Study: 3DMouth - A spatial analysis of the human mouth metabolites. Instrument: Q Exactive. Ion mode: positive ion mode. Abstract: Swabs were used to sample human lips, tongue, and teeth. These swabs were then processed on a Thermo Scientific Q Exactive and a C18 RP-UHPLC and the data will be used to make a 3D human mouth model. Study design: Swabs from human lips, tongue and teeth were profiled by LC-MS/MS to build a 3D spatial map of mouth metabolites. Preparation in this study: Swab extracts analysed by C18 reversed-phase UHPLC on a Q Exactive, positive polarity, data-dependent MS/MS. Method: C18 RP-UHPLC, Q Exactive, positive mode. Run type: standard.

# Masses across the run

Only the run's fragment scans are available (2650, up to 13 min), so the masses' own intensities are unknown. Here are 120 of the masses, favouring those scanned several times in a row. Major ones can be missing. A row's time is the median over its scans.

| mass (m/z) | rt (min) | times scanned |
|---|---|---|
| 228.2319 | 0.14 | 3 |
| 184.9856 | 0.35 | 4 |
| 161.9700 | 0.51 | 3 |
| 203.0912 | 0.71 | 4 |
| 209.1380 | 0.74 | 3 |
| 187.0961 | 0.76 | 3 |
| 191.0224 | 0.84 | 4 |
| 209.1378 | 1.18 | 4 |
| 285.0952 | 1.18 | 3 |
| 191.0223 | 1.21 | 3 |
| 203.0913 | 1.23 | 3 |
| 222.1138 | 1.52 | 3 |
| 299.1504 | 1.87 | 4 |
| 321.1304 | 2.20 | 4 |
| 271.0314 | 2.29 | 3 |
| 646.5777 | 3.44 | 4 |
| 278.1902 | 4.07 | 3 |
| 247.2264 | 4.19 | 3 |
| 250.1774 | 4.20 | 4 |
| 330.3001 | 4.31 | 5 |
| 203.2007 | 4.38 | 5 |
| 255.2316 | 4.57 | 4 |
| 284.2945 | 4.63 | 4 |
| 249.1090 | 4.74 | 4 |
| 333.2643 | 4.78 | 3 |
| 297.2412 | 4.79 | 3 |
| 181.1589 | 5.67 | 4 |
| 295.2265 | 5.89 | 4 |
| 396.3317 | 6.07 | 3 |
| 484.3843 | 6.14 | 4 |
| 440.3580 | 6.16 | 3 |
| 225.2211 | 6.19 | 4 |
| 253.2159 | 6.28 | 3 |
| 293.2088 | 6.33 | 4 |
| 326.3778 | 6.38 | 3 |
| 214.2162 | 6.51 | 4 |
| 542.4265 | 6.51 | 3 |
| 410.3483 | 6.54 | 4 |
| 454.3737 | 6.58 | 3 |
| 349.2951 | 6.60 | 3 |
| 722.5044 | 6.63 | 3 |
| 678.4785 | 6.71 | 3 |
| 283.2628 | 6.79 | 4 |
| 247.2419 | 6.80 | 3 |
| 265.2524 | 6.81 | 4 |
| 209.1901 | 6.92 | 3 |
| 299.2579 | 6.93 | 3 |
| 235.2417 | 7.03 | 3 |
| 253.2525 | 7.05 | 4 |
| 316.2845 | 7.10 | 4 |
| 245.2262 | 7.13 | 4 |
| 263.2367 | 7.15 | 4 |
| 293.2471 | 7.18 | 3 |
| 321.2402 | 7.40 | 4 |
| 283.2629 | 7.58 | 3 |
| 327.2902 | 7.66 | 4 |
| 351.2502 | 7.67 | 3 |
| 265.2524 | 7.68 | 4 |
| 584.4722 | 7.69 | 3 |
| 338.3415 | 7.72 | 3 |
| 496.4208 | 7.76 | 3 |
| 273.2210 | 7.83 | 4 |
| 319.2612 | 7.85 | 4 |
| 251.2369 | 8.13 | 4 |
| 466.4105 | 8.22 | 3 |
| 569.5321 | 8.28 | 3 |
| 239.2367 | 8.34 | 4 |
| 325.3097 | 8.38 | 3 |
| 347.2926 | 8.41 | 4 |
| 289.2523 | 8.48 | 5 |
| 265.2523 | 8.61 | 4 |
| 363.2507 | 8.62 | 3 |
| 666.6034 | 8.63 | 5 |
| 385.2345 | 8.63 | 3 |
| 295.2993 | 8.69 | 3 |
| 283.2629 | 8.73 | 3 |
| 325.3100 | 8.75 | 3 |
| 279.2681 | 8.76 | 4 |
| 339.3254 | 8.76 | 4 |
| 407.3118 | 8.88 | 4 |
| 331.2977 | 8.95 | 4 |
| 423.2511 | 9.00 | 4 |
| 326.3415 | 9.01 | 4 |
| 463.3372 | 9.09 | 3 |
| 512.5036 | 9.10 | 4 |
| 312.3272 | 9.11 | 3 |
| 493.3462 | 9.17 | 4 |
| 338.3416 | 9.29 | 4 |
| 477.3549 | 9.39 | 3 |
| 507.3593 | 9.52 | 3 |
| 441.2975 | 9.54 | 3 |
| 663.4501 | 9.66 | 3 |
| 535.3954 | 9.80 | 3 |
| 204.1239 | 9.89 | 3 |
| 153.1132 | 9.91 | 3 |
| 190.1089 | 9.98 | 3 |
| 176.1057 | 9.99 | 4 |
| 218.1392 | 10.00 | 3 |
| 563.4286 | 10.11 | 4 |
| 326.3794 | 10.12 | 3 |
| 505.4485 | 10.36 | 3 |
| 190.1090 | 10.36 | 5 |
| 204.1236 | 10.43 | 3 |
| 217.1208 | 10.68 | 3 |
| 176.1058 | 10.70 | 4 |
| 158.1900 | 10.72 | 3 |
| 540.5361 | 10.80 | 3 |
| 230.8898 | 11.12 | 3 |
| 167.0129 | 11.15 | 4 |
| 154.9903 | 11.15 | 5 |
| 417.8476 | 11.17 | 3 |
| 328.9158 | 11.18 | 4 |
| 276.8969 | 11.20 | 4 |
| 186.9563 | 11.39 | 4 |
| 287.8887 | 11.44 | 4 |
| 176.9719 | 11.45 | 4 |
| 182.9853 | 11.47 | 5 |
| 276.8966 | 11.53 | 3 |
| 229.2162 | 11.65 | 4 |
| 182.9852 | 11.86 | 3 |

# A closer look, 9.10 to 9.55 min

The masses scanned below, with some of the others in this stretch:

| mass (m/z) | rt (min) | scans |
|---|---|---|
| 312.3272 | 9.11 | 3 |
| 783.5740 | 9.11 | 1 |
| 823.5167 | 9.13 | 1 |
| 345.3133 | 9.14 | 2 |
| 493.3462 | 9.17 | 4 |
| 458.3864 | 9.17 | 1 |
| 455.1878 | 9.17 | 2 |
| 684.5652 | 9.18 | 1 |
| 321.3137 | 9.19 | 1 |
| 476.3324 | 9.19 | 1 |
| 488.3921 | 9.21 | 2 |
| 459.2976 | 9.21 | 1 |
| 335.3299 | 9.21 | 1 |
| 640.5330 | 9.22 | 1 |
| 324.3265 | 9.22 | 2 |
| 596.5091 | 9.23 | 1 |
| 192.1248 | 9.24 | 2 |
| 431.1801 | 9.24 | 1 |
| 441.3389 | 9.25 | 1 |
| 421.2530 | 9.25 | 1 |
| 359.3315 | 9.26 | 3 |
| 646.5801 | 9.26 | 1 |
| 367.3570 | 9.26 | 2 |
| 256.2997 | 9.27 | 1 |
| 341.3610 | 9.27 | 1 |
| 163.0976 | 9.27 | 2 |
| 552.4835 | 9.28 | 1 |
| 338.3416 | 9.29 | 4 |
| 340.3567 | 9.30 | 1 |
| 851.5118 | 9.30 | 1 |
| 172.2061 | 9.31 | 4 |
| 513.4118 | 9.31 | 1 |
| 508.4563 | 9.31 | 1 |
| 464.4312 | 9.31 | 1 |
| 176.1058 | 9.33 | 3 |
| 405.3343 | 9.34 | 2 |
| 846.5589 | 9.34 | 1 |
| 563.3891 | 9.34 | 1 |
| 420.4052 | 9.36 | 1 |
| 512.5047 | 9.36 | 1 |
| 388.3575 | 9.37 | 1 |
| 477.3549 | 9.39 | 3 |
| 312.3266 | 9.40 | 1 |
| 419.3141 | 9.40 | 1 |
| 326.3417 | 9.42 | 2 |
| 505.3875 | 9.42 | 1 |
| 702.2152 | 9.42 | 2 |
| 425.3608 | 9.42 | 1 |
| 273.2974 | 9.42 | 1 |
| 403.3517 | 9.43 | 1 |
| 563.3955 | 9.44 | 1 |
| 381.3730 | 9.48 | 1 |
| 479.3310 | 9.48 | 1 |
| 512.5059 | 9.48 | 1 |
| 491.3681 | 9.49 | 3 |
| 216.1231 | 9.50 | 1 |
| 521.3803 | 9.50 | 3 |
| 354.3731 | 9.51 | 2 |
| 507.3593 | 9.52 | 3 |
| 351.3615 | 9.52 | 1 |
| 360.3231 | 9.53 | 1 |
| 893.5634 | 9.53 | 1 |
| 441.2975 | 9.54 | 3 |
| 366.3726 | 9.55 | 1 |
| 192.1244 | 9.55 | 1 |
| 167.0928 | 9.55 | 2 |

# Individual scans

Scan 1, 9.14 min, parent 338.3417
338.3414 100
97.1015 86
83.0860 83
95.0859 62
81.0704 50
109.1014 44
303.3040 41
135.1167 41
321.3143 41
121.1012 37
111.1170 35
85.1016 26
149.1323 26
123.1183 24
C22H44NO+; most likely C22H43NO as [M+H]+. No structure assigned. Estimated probability 0.97.
Peaks: m/z 81.0704 C6H9+; m/z 83.0860 C6H11+; m/z 85.1016 C6H13+; m/z 95.0859 C7H11+; m/z 97.1015 C7H13+; m/z 109.1014 C8H13+; m/z 111.1170 C8H15+; m/z 121.1012 C9H13+; m/z 135.1167 C10H15+; m/z 149.1323 C11H17+; m/z 303.3040 C22H39+ (H2O + NH3 lost); m/z 338.3414 C22H44NO+ precursor

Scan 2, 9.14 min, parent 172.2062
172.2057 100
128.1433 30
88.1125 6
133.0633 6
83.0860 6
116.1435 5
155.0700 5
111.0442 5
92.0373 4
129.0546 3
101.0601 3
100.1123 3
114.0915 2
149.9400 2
C11H26N+; most likely C11H25N as [M+H]+. No structure assigned. Estimated probability 0.81. Class: Organonitrogen compounds.
Peaks: m/z 83.0860 C6H11+; m/z 88.1125 C5H14N+ (C6H12 lost); m/z 100.1123 C6H14N+ (C5H12 lost); m/z 116.1435 C7H18N+ (C4H8 lost); m/z 128.1433 C8H18N+ (C3H8 lost); m/z 172.2057 C11H26N+ precursor

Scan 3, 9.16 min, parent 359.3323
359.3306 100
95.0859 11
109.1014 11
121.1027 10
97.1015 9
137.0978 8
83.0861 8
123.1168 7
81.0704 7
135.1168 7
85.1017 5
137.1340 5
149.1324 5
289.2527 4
Small ions: 149.1324 C11H17+, 135.1168 C10H15+, 109.1014 C8H13+, 97.1015 C7H13+, 95.0859 C7H11+, 85.1017 C6H13+, 83.0861 C6H11+, 81.0704 C6H9+.

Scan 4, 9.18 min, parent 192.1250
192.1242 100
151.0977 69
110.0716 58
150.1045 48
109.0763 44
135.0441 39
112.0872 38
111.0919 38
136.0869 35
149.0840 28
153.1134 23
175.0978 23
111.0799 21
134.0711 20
Composition C9H14N5+; not identified further. Estimated probability 0.96.
Peaks: m/z 109.0763 C6H9N2+ (C3H5N3 lost); m/z 110.0716 C5H8N3+ (C4H6N2 lost); m/z 111.0919 C6H11N2+ (C3H3N3 lost); m/z 112.0872 C5H10N3+ (C4H4N2 lost); m/z 134.0711 C7H8N3+ (C2H6N2 lost); m/z 136.0869 C7H10N3+ (C2H4N2 lost); m/z 151.0977 C7H11N4+ (C2H3N lost); m/z 153.1134 C7H13N4+ (C2HN lost); m/z 175.0978 C9H11N4+ (NH3 lost); m/z 192.1242 C9H14N5+ precursor

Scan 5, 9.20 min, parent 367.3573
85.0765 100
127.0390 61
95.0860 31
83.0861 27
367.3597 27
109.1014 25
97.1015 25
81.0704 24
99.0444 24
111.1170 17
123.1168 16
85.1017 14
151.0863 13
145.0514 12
Small ions: 145.0514 C7H5N4+, 127.0390 C6H7O3+, 111.1170 C8H15+, 109.1014 C8H13+, 99.0444 C5H7O2+, 97.1015 C7H13+, 95.0860 C7H11+, 85.1017 C6H13+, 85.0765 C4H9N2+, 83.0861 C6H11+, 81.0704 C6H9+.

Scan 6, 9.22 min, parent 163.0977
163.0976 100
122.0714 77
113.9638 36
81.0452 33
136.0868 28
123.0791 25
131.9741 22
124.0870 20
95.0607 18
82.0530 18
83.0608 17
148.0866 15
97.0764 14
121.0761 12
Composition C8H11N4+; not identified further. Estimated probability 0.99.
Peaks: m/z 81.0452 C4H5N2+ (C4H6N2 lost); m/z 83.0608 C4H7N2+ (C4H4N2 lost); m/z 95.0607 C5H7N2+ (C3H4N2 lost); m/z 97.0764 C5H9N2+ (C3H2N2 lost); m/z 121.0761 C7H9N2+ (CH2N2 lost); m/z 122.0714 C6H8N3+ (C2H3N lost); m/z 123.0791 C6H9N3+•; m/z 124.0870 C6H10N3+ (C2HN lost); m/z 136.0868 C7H10N3+ (HCN lost); m/z 163.0976 C8H11N4+ precursor

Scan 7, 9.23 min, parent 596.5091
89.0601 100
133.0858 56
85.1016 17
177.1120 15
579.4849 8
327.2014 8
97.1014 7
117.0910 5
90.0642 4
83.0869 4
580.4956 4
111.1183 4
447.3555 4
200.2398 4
Tentatively CCCCCCCCCCCCCCCCCCOCCOCCOCCOCCOCCOCCOCCO or a related isomer (C32H66O8, [M+NH4]+). Estimated probability 0.66.
Peaks: m/z 85.1016 C6H13+; m/z 97.1014 C7H13+; m/z 117.0910 C6H13O2+; m/z 327.2014 C14H31O8+; m/z 579.4849 C32H67O8+ (NH3 lost)

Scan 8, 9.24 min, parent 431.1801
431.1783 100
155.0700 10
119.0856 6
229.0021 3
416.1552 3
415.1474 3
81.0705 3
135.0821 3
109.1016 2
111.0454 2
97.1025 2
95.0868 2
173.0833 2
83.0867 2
Small ions: 119.0856 C9H11+, 109.1016 C8H13+, 81.0705 C6H9+.

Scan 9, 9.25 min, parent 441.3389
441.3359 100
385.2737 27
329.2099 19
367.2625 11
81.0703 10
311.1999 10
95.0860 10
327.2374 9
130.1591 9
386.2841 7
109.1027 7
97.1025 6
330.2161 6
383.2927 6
Small ions: 130.1591 C8H20N+, 95.0860 C7H11+, 81.0703 C6H9+.

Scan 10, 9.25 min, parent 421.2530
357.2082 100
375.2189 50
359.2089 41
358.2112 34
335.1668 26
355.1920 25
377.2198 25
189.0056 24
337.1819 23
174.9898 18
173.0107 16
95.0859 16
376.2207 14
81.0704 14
Small ions: 95.0859 C7H11+, 81.0704 C6H9+.

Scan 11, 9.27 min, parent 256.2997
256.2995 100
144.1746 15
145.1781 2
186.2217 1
Composition C17H38N+; not identified further. Estimated probability 1.00.
Peaks: m/z 144.1746 C9H22N+; m/z 186.2217 C12H28N+ (C5H10 lost); m/z 256.2995 C17H38N+ precursor

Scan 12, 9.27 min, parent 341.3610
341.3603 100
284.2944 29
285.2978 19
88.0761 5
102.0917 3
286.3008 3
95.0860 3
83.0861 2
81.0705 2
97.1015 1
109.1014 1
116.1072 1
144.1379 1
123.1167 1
Tentatively N-ethylicosanamide, CCCCCCCCCCCCCCCCCCCC(=O)NCC or a related isomer (C22H45NO, [M+H]+). The selected precursor is its M+1 isotope peak. Estimated probability 0.51.

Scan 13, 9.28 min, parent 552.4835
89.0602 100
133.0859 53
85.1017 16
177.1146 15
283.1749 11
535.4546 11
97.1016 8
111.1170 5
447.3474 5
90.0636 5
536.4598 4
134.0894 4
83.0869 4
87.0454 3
Likely CCCCCCCCCCCCCCCCCCOCCOCCOCCOCCOCCOCCO or a close isomer (C30H62O7, [M+NH4]+). Estimated probability 0.71. Class: Organooxygen compounds.
Peaks: m/z 85.1017 C6H13+; m/z 97.1016 C7H13+; m/z 111.1170 C8H15+; m/z 283.1749 C12H27O7+

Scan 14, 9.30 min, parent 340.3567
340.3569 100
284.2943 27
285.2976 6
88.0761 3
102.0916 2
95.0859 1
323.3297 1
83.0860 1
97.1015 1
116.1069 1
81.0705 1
C22H46NO+; most likely C22H45NO as [M+H]+. No structure assigned. Estimated probability 0.95. Class: Fatty Acyls.
Peaks: m/z 83.0860 C6H11+; m/z 88.0761 C4H10NO+; m/z 95.0859 C7H11+; m/z 102.0916 C5H12NO+; m/z 284.2943 C18H38NO+ (C4H8 lost); m/z 340.3569 C22H46NO+ precursor
Possible structures for C22H45NO [M+H]+ (probability): 0.23 N-butyloctadecanamide, CCCCCCCCCCCCCCCCCC(=O)NCCCC; 0.77 other

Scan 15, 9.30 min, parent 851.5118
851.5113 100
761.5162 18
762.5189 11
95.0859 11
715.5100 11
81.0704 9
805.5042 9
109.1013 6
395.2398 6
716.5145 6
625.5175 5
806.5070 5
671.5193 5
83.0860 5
Best ion formula, uncertain: C44H76NaO14+. Estimated probability 0.59.
Peaks: m/z 81.0704 C6H9+; m/z 83.0860 C6H11+; m/z 95.0859 C7H11+; m/z 109.1013 C8H13+; m/z 395.2398 C20H36NaO6+; m/z 761.5162 C42H74NaO10+ (C2H2O4 lost); m/z 851.5113 C44H76NaO14+ precursor

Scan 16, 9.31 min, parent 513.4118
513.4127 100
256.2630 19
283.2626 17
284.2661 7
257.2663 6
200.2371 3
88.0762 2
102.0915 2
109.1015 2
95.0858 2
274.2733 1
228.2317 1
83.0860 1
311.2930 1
Composition C28H58NaO6+; not identified further. This ion alone may not settle the call.

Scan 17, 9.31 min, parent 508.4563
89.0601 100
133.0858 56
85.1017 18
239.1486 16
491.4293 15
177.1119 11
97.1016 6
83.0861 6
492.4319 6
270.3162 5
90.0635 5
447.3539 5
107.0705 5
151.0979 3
Tentatively 2-[2-[2-[2-(2-octadecoxyethoxy)ethoxy]ethoxy]ethoxy]ethanol, CCCCCCCCCCCCCCCCCCOCCOCCOCCOCCOCCO or a related isomer (C28H58O6, [M+NH4]+). Estimated probability 0.59. Class: Organooxygen compounds.
Peaks: m/z 83.0861 C6H11+; m/z 85.1017 C6H13+; m/z 97.1016 C7H13+; m/z 107.0705 C4H11O3+; m/z 239.1486 C10H23O6+; m/z 270.3162 C18H40N+

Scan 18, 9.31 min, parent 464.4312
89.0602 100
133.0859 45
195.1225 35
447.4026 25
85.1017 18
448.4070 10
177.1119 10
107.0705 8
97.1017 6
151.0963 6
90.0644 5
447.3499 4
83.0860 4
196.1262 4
Tentatively 2-[2-[2-(2-octadecoxyethoxy)ethoxy]ethoxy]ethanol, CCCCCCCCCCCCCCCCCCOCCOCCOCCOCCO or a related isomer (C26H54O5, [M+NH4]+). Estimated probability 0.69. Class: Organooxygen compounds.
Peaks: m/z 83.0860 C6H11+; m/z 85.1017 C6H13+; m/z 97.1017 C7H13+; m/z 107.0705 C4H11O3+; m/z 151.0963 C6H15O4+; m/z 195.1225 C8H19O5+

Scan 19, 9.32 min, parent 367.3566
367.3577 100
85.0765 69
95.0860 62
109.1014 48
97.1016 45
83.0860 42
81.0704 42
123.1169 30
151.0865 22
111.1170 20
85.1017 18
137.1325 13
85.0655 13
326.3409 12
Small ions: 137.1325 C10H17+, 111.1170 C8H15+, 109.1014 C8H13+, 97.1016 C7H13+, 95.0860 C7H11+, 85.1017 C6H13+, 85.0765 C4H9N2+, 85.0655 C5H9O+, 83.0860 C6H11+, 81.0704 C6H9+.

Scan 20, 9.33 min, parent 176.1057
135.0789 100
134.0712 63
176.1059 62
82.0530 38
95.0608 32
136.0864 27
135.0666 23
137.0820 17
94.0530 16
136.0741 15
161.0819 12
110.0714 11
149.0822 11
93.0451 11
Small ions: 149.0822 C7H9N4+, 135.0666 C6H7N4+, 134.0712 C7H8N3+, 110.0714 C5H8N3+.

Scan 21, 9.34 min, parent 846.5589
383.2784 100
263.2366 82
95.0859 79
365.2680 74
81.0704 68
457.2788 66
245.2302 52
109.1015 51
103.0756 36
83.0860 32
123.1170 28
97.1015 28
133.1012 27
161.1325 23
Small ions: 161.1325 C12H17+, 133.1012 C10H13+, 109.1015 C8H13+, 103.0756 C5H11O2+, 97.1015 C7H13+, 95.0859 C7H11+, 83.0860 C6H11+, 81.0704 C6H9+.

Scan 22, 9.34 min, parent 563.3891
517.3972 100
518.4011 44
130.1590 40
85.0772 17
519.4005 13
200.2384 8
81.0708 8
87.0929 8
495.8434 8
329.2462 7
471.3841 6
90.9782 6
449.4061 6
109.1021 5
Losses from the precursor: CO2 to 519.4005. Small ions: 130.1590 C8H20N+.

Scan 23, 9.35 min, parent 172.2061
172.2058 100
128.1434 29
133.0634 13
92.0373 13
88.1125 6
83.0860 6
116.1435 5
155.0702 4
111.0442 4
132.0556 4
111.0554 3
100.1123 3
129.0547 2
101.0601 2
C11H26N+; most likely C11H25N as [M+H]+. No structure assigned. Estimated probability 0.78. Class: Organonitrogen compounds. A better scan would help confirm this.
Peaks: m/z 83.0860 C6H11+; m/z 88.1125 C5H14N+ (C6H12 lost); m/z 100.1123 C6H14N+ (C5H12 lost); m/z 116.1435 C7H18N+ (C4H8 lost); m/z 128.1434 C8H18N+ (C3H8 lost); m/z 172.2058 C11H26N+ precursor

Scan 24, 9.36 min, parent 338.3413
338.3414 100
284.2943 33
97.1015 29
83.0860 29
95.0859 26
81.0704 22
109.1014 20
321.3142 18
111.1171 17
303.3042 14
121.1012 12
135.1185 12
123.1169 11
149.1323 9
C22H44NO+; most likely C22H43NO as [M+H]+. No structure assigned. Estimated probability 0.95. Class: Fatty Acyls.
Peaks: m/z 81.0704 C6H9+; m/z 83.0860 C6H11+; m/z 95.0859 C7H11+; m/z 97.1015 C7H13+; m/z 109.1014 C8H13+; m/z 111.1171 C8H15+; m/z 121.1012 C9H13+; m/z 149.1323 C11H17+; m/z 284.2943 C18H38NO+ (C4H6 lost); m/z 303.3042 C22H39+ (H2O + NH3 lost); m/z 338.3414 C22H44NO+ precursor

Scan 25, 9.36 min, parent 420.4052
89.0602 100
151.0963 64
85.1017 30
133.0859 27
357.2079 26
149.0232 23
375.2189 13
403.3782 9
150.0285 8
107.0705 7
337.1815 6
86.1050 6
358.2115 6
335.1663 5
Tentatively 2-[2-(2-octadecoxyethoxy)ethoxy]ethanol, CCCCCCCCCCCCCCCCCCOCCOCCOCCO or a related isomer (C24H50O4, [M+NH4]+). Estimated probability 0.62. Class: Organooxygen compounds.
Peaks: m/z 85.1017 C6H13+; m/z 107.0705 C4H11O3+; m/z 151.0963 C6H15O4+; m/z 403.3782 C24H51O4+ (NH3 lost)

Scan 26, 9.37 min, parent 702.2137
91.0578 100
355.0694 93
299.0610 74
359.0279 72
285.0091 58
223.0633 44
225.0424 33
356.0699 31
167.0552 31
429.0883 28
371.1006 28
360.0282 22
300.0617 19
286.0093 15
Likely siloxane background ion. Estimated probability 0.95.

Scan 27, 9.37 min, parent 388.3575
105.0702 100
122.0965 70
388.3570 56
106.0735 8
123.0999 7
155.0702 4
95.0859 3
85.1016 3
Tentatively N-(2-phenylethyl)octadecanamide, CCCCCCCCCCCCCCCCCC(=O)NCCc1ccccc1 or a related isomer (C26H45NO, [M+H]+). The candidate was generated in silico. Estimated probability 0.68.
Peaks: m/z 105.0702 C8H9+; m/z 122.0965 C8H12N+; m/z 388.3570 C26H46NO+ precursor

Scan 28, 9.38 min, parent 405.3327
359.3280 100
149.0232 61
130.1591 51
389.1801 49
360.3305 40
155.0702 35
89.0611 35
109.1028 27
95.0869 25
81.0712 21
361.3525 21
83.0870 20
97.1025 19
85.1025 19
Losses from the precursor: CH2O2 to 359.3280. Small ions: 130.1591 C8H20N+.

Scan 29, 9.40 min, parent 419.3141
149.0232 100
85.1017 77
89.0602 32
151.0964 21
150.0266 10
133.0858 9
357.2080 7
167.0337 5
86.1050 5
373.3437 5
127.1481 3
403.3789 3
C26H43O4+; most likely C26H42O4 as [M+H]+. No structure assigned. Estimated probability 0.96.
Peaks: m/z 85.1017 C6H13+; m/z 149.0232 C8H5O3+; m/z 151.0964 C6H15O4+; m/z 167.0337 C8H7O4+
Possible structures for C26H42O4 [M+H]+ (probability): 0.36 Diisononyl phthalate, CC(C)CCCCCCOC(=O)c1ccccc1C(=O)OCCCCCCC(C)C; 0.64 other

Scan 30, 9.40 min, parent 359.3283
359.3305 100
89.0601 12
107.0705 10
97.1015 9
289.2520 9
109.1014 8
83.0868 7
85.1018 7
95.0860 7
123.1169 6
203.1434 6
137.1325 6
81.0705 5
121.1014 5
Composition C23H44NaO+; not identified further. This ion alone may not settle the call.

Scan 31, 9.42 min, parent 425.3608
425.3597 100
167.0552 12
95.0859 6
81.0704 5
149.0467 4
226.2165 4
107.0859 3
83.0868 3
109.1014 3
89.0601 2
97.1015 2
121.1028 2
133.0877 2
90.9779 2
Comes out with scan 25, and the two masses fit one molecule, C24H50O4, as [M+NH4]+ there and [M+Na]+ here. The ion is then C24H50NaO4+.

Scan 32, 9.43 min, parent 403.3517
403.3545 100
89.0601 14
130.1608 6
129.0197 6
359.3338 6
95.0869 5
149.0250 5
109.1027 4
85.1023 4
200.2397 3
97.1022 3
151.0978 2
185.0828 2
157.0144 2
Small ions: 151.0978 C7H11N4+, 89.0601 C4H9O2+. Commonly read as 89.0601 (polyethylene glycol unit), though other structures fit.

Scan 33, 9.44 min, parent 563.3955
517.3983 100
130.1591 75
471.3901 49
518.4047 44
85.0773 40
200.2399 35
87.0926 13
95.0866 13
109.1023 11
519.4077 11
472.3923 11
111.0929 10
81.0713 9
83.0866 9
Small ions: 130.1591 C8H20N+.

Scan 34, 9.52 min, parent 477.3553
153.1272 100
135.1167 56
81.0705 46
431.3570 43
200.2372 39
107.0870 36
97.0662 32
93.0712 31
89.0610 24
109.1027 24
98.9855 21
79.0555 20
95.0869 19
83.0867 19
Small ions: 135.1167 C10H15+, 81.0705 C6H9+.

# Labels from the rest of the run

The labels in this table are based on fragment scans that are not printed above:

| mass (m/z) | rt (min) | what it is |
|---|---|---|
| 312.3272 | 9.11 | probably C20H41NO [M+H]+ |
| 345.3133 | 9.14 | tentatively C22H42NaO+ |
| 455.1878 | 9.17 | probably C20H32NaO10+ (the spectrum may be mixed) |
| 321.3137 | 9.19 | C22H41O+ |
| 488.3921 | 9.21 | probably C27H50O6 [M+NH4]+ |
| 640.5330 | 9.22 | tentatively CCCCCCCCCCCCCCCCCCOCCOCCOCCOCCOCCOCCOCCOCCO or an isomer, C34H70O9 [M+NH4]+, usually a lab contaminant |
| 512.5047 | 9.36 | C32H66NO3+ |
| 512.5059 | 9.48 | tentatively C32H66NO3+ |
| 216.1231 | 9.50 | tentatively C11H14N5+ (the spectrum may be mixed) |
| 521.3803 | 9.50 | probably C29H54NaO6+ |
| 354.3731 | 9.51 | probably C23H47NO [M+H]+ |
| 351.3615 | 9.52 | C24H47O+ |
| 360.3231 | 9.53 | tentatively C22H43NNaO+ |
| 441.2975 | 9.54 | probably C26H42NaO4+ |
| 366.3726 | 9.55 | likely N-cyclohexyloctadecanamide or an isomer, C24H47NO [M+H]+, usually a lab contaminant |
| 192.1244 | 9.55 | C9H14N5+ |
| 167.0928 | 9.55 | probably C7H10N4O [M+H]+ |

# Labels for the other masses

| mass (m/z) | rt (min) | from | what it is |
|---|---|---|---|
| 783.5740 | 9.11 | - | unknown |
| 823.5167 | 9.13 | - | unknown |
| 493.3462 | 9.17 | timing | probably [M+Na]+ of the molecule that gives 488.3921 (C27H50O6) |
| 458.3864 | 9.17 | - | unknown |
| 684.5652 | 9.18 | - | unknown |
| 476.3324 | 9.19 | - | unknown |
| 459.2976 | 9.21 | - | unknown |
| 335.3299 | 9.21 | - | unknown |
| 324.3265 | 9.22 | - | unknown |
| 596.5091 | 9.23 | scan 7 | tentatively CCCCCCCCCCCCCCCCCCOCCOCCOCCOCCOCCOCCOCCO or an isomer, C32H66O8 [M+NH4]+, usually a lab contaminant |
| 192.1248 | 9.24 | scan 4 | C9H14N5+ |
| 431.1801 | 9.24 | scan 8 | unknown |
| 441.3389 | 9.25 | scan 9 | unknown |
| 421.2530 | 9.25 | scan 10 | unknown |
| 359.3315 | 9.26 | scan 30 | probably C23H44NaO+ |
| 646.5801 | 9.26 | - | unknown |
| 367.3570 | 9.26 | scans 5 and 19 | unknown |
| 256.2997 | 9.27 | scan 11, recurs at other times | C17H38N+ (perhaps background, or a peak's tail) |
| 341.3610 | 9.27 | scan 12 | perhaps an isotope peak of C22H46NO+ |
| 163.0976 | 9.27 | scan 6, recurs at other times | C8H11N4+ (perhaps background, or a peak's tail) |
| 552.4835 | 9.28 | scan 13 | likely CCCCCCCCCCCCCCCCCCOCCOCCOCCOCCOCCOCCO or an isomer, C30H62O7 [M+NH4]+, usually a lab contaminant |
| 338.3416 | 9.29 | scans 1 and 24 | probably C22H43NO [M+H]+ |
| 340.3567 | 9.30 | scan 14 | probably C22H45NO [M+H]+ |
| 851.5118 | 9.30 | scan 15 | tentatively C44H76NaO14+ |
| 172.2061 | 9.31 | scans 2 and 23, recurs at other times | probably C11H25N [M+H]+ (perhaps background, or a peak's tail) |
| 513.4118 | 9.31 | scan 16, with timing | probably [M+Na]+ of the molecule that gives 508.4563 (C28H58O6), usually a lab contaminant |
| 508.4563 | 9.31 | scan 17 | tentatively 2-[2-[2-[2-(2-octadecoxyethoxy)ethoxy]ethoxy]ethoxy]ethanol or an isomer, C28H58O6 [M+NH4]+, usually a lab contaminant |
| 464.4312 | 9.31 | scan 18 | tentatively 2-[2-[2-(2-octadecoxyethoxy)ethoxy]ethoxy]ethanol or an isomer, C26H54O5 [M+NH4]+, usually a lab contaminant |
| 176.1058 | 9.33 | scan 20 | unknown |
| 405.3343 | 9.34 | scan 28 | unknown |
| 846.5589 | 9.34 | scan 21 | unknown |
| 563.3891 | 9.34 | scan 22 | unknown |
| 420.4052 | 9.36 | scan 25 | tentatively 2-[2-(2-octadecoxyethoxy)ethoxy]ethanol or an isomer, C24H50O4 [M+NH4]+, usually a lab contaminant |
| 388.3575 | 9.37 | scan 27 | tentatively N-(2-phenylethyl)octadecanamide or an isomer, C26H45NO [M+H]+ |
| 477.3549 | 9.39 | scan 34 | unknown |
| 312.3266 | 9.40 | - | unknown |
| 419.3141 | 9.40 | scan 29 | probably C26H42O4 [M+H]+ |
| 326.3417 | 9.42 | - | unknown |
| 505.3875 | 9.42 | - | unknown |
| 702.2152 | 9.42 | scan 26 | probably a siloxane background ion |
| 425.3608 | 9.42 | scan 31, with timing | probably [M+Na]+ of the molecule that gives 420.4052 (tentatively 2-[2-(2-octadecoxyethoxy)ethoxy]ethanol or an isomer), usually a lab contaminant |
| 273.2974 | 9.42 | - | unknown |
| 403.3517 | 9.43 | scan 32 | unknown |
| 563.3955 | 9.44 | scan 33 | unknown |
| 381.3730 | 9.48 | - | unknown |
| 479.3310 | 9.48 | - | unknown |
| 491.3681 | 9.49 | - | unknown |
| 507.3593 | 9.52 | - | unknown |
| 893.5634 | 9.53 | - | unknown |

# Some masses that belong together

- At 9.21 min, 2 masses probably come from one molecule, C27H50O6: 488.3921 [M+NH4]+ and 493.3462 [M+Na]+.
- At 9.31 min, 2 masses probably come from one molecule, tentatively 2-[2-[2-[2-(2-octadecoxyethoxy)ethoxy]ethoxy]ethoxy]ethanol or an isomer (C28H58O6), usually a lab contaminant: 508.4563 [M+NH4]+ and 513.4118 [M+Na]+.
- At 9.36 min, 2 masses probably come from one molecule, tentatively 2-[2-(2-octadecoxyethoxy)ethoxy]ethanol or an isomer (C24H50O4), usually a lab contaminant: 420.4052 [M+NH4]+ and 425.3608 [M+Na]+.